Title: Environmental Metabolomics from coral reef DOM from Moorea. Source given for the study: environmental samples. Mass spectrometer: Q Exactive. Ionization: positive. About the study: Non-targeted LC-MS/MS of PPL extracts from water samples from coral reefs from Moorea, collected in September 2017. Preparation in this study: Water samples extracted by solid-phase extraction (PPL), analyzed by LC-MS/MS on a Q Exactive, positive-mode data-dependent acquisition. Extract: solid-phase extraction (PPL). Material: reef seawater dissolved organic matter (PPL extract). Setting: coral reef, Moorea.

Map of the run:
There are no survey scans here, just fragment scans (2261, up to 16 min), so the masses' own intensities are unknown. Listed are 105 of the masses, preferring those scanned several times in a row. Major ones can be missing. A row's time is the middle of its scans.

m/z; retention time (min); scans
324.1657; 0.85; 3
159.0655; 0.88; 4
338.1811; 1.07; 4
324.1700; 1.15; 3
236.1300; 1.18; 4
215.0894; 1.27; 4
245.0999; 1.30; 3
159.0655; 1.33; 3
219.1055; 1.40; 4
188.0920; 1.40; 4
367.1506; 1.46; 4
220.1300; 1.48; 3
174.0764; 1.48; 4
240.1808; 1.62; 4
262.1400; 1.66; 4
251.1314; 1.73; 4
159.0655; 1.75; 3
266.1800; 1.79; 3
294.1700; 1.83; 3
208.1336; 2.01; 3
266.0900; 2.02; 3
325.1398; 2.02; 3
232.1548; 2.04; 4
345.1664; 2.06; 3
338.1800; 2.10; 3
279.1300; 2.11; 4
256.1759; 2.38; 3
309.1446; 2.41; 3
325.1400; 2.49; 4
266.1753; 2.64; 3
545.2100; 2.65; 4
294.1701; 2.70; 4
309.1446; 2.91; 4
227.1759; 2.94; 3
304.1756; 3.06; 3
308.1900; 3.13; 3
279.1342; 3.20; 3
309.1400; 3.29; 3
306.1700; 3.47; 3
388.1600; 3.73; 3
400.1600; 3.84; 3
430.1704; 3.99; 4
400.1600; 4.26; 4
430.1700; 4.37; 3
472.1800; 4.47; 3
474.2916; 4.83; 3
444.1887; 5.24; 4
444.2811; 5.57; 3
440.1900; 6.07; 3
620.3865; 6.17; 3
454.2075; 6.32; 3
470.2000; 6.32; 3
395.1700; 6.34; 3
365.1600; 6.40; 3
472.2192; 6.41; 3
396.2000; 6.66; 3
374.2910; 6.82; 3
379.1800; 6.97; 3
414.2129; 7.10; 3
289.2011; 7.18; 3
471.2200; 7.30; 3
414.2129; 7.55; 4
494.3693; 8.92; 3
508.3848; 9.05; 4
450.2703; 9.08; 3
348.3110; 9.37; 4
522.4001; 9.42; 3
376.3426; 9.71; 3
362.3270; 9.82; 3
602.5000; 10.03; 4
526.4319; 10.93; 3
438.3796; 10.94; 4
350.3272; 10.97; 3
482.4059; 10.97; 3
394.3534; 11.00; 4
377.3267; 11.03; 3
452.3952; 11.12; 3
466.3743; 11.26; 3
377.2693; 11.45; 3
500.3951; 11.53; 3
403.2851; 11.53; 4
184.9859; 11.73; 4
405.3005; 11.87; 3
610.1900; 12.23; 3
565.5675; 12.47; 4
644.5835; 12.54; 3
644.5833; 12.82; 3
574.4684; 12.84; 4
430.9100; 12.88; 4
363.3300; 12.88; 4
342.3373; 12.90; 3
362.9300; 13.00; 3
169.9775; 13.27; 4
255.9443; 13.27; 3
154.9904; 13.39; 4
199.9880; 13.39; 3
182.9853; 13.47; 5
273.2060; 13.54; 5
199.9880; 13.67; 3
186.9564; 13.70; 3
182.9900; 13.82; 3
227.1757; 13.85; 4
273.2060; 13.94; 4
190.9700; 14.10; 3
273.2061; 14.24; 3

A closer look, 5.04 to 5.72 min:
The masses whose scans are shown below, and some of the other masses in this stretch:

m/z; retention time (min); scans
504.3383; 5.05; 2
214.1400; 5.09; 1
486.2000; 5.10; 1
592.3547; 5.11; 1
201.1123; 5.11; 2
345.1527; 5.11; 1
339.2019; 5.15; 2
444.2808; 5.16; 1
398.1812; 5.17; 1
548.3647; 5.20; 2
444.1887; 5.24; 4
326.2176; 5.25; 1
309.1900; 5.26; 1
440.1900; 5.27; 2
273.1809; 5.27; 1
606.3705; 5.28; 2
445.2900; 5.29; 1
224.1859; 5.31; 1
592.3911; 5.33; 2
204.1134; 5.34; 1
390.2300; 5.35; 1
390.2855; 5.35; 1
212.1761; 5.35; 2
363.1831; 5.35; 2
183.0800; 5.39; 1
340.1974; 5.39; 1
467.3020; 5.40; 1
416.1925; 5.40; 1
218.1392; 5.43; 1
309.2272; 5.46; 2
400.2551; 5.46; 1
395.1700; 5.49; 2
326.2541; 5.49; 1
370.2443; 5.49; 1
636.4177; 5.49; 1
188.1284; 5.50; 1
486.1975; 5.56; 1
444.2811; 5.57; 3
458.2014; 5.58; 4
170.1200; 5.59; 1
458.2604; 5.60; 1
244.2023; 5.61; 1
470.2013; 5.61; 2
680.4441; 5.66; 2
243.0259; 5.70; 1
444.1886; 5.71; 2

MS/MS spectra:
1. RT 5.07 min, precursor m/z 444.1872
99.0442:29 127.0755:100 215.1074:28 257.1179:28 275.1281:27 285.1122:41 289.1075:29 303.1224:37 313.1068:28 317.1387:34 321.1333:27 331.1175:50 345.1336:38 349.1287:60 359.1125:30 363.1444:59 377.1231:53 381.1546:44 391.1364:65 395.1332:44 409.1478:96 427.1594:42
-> Ion C20H30NO10+, likely [M+NH4]+ of C20H26O10; structure open.
Annotated peaks:
99.0442 = C5H7O2+
127.0755 = C7H11O2+
215.1074 = C14H15O2+
275.1281 = C16H19O4+
285.1122 = C17H17O4+
303.1224 = C17H19O5+
313.1068 = C18H17O5+
317.1387 = C18H21O5+
321.1333 = C17H21O6+
331.1175 = C18H19O6+
345.1336 = C19H21O6+
349.1287 = C18H21O7+
359.1125 = C19H19O7+
363.1444 = C19H23O7+
377.1231 = C19H21O8+
381.1546 = C19H25O8+ loss of CH5NO2
395.1332 = C19H23O9+
427.1594 = C20H27O10+ loss of NH3

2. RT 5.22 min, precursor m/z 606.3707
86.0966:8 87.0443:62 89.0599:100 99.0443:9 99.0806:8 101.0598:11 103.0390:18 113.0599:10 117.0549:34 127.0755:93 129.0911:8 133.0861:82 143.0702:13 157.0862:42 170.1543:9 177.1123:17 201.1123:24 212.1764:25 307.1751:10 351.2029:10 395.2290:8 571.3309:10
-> Ion C26H56NO14+, likely [M+NH4]+ of C26H52O14; structure open.
Annotated peaks:
87.0443 = C4H7O2+
89.0599 = C4H9O2+
99.0443 = C5H7O2+
99.0806 = C6H11O+
101.0598 = C5H9O2+
103.0390 = C4H7O3+
113.0599 = C6H9O2+
117.0549 = C5H9O3+
127.0755 = C7H11O2+
129.0911 = C7H13O2+
133.0861 = C6H13O3+
143.0702 = C7H11O3+
157.0862 = C8H13O3+
170.1543 = C10H20NO+
177.1123 = C8H17O4+
201.1123 = C10H17O4+
307.1751 = C14H27O7+
571.3309 = C26H51O13+ loss of H2O + NH3

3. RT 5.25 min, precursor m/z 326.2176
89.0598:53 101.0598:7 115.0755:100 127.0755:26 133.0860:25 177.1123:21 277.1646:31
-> Ion C14H32NO7+, likely [M+NH4]+ of C14H28O7; structure open.
Annotated peaks:
89.0598 = C4H9O2+
101.0598 = C5H9O2+
115.0755 = C6H11O2+
127.0755 = C7H11O2+
133.0860 = C6H13O3+
177.1123 = C8H17O4+
277.1646 = C13H25O6+

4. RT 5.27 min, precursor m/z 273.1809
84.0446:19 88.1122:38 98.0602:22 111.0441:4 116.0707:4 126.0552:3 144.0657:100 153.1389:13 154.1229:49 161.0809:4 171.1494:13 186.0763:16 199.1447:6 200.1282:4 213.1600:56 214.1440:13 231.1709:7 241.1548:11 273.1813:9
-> Ion C13H25N2O4+, likely [M+H]+ of C13H24N2O4; structure open. Class: Carboxylic acids and derivatives.
Annotated peaks:
84.0446 = C4H6NO+
88.1122 = C5H14N+
98.0602 = C5H8NO+
144.0657 = C6H10NO3+
153.1389 = C9H17N2+
154.1229 = C9H16NO+
171.1494 = C9H19N2O+
186.0763 = C8H12NO4+ loss of C5H13N
199.1447 = C10H19N2O2+ loss of C3H6O2
213.1600 = C11H21N2O2+ loss of C2H4O2
214.1440 = C11H20NO3+ loss of C2H5NO
231.1709 = C11H23N2O3+ loss of C2H2O
241.1548 = C12H21N2O3+ loss of CH4O
273.1813 = C13H25N2O4+ (precursor)

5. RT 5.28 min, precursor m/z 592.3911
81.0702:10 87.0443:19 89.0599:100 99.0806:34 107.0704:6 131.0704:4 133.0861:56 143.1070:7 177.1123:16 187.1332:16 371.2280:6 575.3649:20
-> Ion C26H58NO13+, likely [M+NH4]+ of C26H54O13; structure open. Class: Organooxygen compounds.
Annotated peaks:
81.0702 = C6H9+
87.0443 = C4H7O2+
89.0599 = C4H9O2+
99.0806 = C6H11O+
107.0704 = C4H11O3+
133.0861 = C6H13O3+
143.1070 = C8H15O2+
177.1123 = C8H17O4+
187.1332 = C10H19O3+
371.2280 = C16H35O9+
575.3649 = C26H55O13+ loss of NH3

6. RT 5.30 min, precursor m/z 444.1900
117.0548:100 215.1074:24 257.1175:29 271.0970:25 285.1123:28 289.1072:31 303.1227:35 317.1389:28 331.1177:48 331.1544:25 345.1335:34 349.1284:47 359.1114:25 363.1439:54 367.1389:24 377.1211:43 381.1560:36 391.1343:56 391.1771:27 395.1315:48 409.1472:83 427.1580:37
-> By mass alone: 117.0548 C5H9O3+.

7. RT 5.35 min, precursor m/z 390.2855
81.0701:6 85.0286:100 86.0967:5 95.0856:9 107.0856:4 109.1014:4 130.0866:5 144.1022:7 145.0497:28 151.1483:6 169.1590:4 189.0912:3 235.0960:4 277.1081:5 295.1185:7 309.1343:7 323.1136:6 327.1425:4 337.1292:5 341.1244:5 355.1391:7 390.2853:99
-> acylcarnitine; CAR 13:0;O2; C20H39NO6; [M+H]+. The places of the oxygens and of any double bond are not determined.
Annotated peaks:
81.0701 = C6H9+
85.0286 = C4H5O2+
86.0967 = C5H12N+
95.0856 = C7H11+
109.1014 = C8H13+
130.0866 = C6H12NO2+
144.1022 = C7H14NO2+
145.0497 = C6H9O4+
151.1483 = C11H19+
169.1590 = C11H21O+
390.2853 = C20H40NO6+ (precursor)

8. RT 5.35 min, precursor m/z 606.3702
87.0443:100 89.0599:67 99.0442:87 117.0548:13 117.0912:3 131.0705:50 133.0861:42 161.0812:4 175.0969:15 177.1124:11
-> Ion C26H56NO14+, likely [M+NH4]+ of C26H52O14; structure open.
Annotated peaks:
87.0443 = C4H7O2+
89.0599 = C4H9O2+
99.0442 = C5H7O2+
117.0548 = C5H9O3+
131.0705 = C6H11O3+
133.0861 = C6H13O3+
161.0812 = C7H13O4+
175.0969 = C8H15O4+
177.1124 = C8H17O4+
Candidates for C26H52O14 [M+NH4]+, with the chance of each:
CC(=O)OCCOCCOCCOCCOCCOCCOCCOCCOCCOCCOCCOCCO (in silico), p=0.23
not listed, p=0.77

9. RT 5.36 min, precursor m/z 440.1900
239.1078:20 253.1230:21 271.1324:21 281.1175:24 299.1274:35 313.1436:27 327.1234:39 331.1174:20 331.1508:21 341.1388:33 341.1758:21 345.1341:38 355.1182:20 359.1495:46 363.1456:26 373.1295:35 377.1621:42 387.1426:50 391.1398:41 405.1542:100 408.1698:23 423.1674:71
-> Ion C21H30NO9+, likely [M+NH4]+ of C21H26O9; structure open.
Annotated peaks:
239.1078 = C16H15O2+
271.1324 = C17H19O3+
281.1175 = C18H17O3+
299.1274 = C18H19O4+
313.1436 = C19H21O4+
327.1234 = C19H19O5+
331.1174 = C18H19O6+
341.1388 = C20H21O5+
345.1341 = C19H21O6+
355.1182 = C20H19O6+
359.1495 = C20H23O6+
363.1456 = C19H23O7+ loss of C2H7NO2
373.1295 = C20H21O7+
391.1398 = C20H23O8+
405.1542 = C21H25O8+ loss of H2O + NH3
423.1674 = C21H27O9+ loss of NH3

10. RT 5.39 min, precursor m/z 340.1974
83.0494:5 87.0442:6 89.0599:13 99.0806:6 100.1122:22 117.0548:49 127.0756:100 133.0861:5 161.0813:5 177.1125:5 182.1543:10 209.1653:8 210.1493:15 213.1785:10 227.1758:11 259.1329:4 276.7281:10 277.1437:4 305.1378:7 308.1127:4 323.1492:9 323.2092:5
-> The ion is C14H30NO8+.
Annotated peaks:
83.0494 = C5H7O+
87.0442 = C4H7O2+
89.0599 = C4H9O2+
99.0806 = C6H11O+
117.0548 = C5H9O3+
127.0756 = C7H11O2+
133.0861 = C6H13O3+
161.0813 = C7H13O4+
177.1125 = C8H17O4+
182.1543 = C11H20NO+
210.1493 = C12H20NO2+

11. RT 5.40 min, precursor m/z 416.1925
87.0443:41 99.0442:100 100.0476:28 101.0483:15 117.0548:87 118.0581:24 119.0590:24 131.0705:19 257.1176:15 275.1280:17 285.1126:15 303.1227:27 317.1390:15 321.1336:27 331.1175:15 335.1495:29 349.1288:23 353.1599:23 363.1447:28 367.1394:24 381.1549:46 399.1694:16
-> Ion C19H30NO9+, likely [M+NH4]+ of C19H26O9; structure open. This scan alone may not settle the call.
Annotated peaks:
87.0443 = C4H7O2+
99.0442 = C5H7O2+
117.0548 = C5H9O3+
131.0705 = C6H11O3+
257.1176 = C16H17O3+
275.1280 = C16H19O4+
285.1126 = C17H17O4+
303.1227 = C17H19O5+
317.1390 = C18H21O5+
321.1336 = C17H21O6+
331.1175 = C18H19O6+
335.1495 = C18H23O6+
349.1288 = C18H21O7+
353.1599 = C18H25O7+ loss of CH5NO2
363.1447 = C19H23O7+ loss of 2 H2O + NH3
367.1394 = C18H23O8+
381.1549 = C19H25O8+ loss of H2O + NH3

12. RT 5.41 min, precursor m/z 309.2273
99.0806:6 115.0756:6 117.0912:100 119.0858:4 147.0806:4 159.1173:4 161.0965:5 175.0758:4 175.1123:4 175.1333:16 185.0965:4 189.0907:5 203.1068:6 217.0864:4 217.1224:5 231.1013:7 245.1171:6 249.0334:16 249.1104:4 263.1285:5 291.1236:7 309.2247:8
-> Tentatively PPG (5), CC(O)COC(C)COC(C)COC(C)COC(C)CO or a related isomer (C15H32O6, [M+H]+).
Annotated peaks:
99.0806 = C6H11O+
115.0756 = C6H11O2+
117.0912 = C6H13O2+
159.1173 = C12H15+
161.0965 = C11H13O+
175.1333 = C9H19O3+
309.2247 = C15H33O6+ (precursor)

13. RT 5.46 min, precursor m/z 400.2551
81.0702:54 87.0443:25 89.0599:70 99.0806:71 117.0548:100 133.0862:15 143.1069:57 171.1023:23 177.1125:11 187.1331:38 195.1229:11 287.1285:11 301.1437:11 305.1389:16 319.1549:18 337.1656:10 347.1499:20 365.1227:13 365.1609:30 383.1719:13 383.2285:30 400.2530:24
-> Ion C17H38NO9+, likely [M+NH4]+ of C17H34O9; structure open.
Annotated peaks:
81.0702 = C6H9+
87.0443 = C4H7O2+
89.0599 = C4H9O2+
99.0806 = C6H11O+
117.0548 = C5H9O3+
133.0862 = C6H13O3+
143.1069 = C8H15O2+
171.1023 = C9H15O3+
177.1125 = C8H17O4+
187.1331 = C10H19O3+
195.1229 = C8H19O5+
383.2285 = C17H35O9+ loss of NH3
400.2530 = C17H38NO9+ (precursor)

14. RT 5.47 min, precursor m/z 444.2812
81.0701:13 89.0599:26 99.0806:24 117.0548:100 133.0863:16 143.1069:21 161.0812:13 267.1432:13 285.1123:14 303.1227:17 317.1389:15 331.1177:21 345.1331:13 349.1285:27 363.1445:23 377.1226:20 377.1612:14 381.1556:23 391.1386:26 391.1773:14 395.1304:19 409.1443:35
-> Ion C19H42NO10+, likely [M+NH4]+ of C19H38O10; structure open. Some main peaks are unassigned, so the spectrum may be mixed.

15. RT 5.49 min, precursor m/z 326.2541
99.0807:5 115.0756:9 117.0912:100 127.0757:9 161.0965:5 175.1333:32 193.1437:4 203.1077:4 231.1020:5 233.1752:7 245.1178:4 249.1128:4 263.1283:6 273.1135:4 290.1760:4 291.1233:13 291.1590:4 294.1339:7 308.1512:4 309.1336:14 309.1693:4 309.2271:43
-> Appears at about the same time as scan 12, and together they fit one molecule, C15H32O6, as [M+H]+ there and [M+NH4]+ here. So this ion is probably C15H36NO6+.
Annotated peaks:
99.0807 = C6H11O+
115.0756 = C6H11O2+
117.0912 = C6H13O2+
127.0757 = C7H11O2+
161.0965 = C11H13O+
175.1333 = C9H19O3+
193.1437 = C9H21O4+
233.1752 = C12H25O4+
309.2271 = C15H33O6+ loss of NH3

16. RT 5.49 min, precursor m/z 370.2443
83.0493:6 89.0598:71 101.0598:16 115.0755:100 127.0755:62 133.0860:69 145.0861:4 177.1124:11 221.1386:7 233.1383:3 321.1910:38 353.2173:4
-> Ion C16H36NO8+, likely [M+NH4]+ of C16H32O8; structure open.
Annotated peaks:
83.0493 = C5H7O+
89.0598 = C4H9O2+
101.0598 = C5H9O2+
115.0755 = C6H11O2+
127.0755 = C7H11O2+
133.0860 = C6H13O3+
177.1124 = C8H17O4+
221.1386 = C10H21O5+
321.1910 = C15H29O7+

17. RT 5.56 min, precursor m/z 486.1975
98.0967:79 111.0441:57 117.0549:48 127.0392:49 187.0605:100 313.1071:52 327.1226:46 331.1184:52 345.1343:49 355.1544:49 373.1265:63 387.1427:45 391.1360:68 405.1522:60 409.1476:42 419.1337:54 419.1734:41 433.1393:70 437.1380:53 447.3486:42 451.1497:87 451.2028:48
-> The ion is C22H32NO11+.
Annotated peaks:
111.0441 = C6H7O2+
117.0549 = C5H9O3+
127.0392 = C6H7O3+
187.0605 = C8H11O5+
327.1226 = C19H19O5+
345.1343 = C19H21O6+
355.1544 = C21H23O5+
387.1427 = C21H23O7+
419.1337 = C21H23O9+

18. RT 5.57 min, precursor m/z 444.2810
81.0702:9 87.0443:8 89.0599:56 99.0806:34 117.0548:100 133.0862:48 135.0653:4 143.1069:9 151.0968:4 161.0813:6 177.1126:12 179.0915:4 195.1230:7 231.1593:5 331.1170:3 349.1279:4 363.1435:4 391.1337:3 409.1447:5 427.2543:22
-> Ion C19H42NO10+, likely [M+NH4]+ of C19H38O10; structure open.
Annotated peaks:
81.0702 = C6H9+
87.0443 = C4H7O2+
89.0599 = C4H9O2+
99.0806 = C6H11O+
117.0548 = C5H9O3+
133.0862 = C6H13O3+
143.1069 = C8H15O2+
151.0968 = C6H15O4+
161.0813 = C7H13O4+
177.1126 = C8H17O4+
179.0915 = C7H15O5+
195.1230 = C8H19O5+
231.1593 = C12H23O4+
427.2543 = C19H39O10+ loss of NH3

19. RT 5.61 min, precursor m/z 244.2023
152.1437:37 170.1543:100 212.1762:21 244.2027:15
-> The ion is C12H26N3O2+.
Annotated peaks:
152.1437 = C10H18N+ loss of C2H8N2O2
170.1543 = C10H20NO+ loss of C2H6N2O
212.1762 = C11H22N3O+ loss of CH4O
244.2027 = C12H26N3O2+ (precursor)

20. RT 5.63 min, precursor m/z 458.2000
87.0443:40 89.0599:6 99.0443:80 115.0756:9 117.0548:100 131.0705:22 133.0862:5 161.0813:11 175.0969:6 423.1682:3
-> Candidate ion formulas, none certain: C25H32NO5S+, score 0.81. If C25H32NO5S+: assigned product ions: 175.0969 C8H15O4+, 161.0813 C7H13O4+, 131.0705 C6H11O3+, 117.0548 C5H9O3+, 115.0756 C6H11O2+, 99.0443 C5H7O2+, 87.0443 C4H7O2+.

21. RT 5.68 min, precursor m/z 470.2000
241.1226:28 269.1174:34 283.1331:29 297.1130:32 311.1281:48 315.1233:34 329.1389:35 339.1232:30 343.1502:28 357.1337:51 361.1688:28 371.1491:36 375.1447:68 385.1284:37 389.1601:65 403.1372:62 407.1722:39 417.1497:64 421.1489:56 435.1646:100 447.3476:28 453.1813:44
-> The ion is C22H32NO10+.
Annotated peaks:
241.1226 = C16H17O2+
311.1281 = C19H19O4+
329.1389 = C19H21O5+
339.1232 = C20H19O5+
357.1337 = C20H21O6+
371.1491 = C21H23O6+
375.1447 = C20H23O7+
385.1284 = C21H21O7+
389.1601 = C21H25O7+
407.1722 = C21H27O8+ loss of CH5NO2
421.1489 = C21H25O9+
435.1646 = C22H27O9+ loss of H2O + NH3

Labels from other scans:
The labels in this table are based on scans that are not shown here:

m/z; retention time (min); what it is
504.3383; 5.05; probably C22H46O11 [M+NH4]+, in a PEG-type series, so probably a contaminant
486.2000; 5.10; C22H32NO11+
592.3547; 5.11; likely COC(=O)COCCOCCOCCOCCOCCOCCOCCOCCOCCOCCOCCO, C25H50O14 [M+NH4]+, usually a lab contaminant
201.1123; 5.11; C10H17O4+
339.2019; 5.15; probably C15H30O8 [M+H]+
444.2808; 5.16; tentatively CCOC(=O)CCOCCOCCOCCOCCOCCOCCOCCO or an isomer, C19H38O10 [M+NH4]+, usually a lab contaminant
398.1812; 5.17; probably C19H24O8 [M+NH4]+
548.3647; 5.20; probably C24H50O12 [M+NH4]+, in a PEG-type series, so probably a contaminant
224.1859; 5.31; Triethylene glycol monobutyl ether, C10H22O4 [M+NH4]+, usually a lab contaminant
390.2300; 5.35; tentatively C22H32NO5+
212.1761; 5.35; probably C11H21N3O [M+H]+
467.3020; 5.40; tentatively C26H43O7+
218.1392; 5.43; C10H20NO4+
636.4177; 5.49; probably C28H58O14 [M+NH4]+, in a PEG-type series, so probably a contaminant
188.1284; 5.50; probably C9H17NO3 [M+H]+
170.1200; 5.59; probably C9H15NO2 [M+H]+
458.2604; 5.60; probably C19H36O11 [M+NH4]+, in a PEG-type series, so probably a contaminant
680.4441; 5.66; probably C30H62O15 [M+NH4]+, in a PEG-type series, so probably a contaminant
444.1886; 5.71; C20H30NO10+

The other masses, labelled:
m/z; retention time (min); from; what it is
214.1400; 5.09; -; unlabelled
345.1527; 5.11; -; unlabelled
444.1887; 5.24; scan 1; probably C20H26O10 [M+NH4]+
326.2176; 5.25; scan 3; probably C14H28O7 [M+NH4]+, in a PEG-type series, so probably a contaminant
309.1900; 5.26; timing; probably [M+H]+ of the molecule that gives 326.2176 (C14H28O7), in a PEG-type series, so probably a contaminant
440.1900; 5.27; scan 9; probably C21H26O9 [M+NH4]+
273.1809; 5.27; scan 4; probably C13H24N2O4 [M+H]+
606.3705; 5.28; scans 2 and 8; probably C26H52O14 [M+NH4]+, in a PEG-type series, so probably a contaminant
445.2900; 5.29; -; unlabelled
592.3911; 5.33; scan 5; probably C26H54O13 [M+NH4]+, in a PEG-type series, so probably a contaminant
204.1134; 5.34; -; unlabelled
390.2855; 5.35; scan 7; CAR 13:0;O2, C20H39NO6 [M+H]+
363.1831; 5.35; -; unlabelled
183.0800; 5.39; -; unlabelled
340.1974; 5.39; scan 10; C14H30NO8+
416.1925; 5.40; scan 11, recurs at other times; probably C19H26O9 [M+NH4]+ (perhaps background, or a peak's tail)
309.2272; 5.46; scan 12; tentatively PPG (5) or an isomer, C15H32O6 [M+H]+, usually a lab contaminant
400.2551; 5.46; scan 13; probably C17H34O9 [M+NH4]+, in a PEG-type series, so probably a contaminant
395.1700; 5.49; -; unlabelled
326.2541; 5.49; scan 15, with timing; probably [M+NH4]+ of the molecule that gives 309.2272 (tentatively PPG (5) or an isomer), usually a lab contaminant
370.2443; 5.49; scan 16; probably C16H32O8 [M+NH4]+, in a PEG-type series, so probably a contaminant
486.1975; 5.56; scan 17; C22H32NO11+
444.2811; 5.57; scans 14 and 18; probably C19H38O10 [M+NH4]+ (the spectrum may be mixed), in a PEG-type series, so probably a contaminant
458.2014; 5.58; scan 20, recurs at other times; unlabelled (perhaps background, or a peak's tail)
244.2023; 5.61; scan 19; C12H26N3O2+
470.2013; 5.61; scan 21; C22H32NO10+
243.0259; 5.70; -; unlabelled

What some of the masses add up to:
- At 5.25 min, 2 masses probably come from one molecule, C14H28O7, in a PEG-type series, so probably a contaminant: 326.2176 [M+NH4]+ and 309.1900 [M+H]+.
- At 5.46 min, 2 masses probably come from one molecule, tentatively PPG (5) or an isomer (C15H32O6), usually a lab contaminant: 309.2272 [M+H]+ and 326.2541 [M+NH4]+.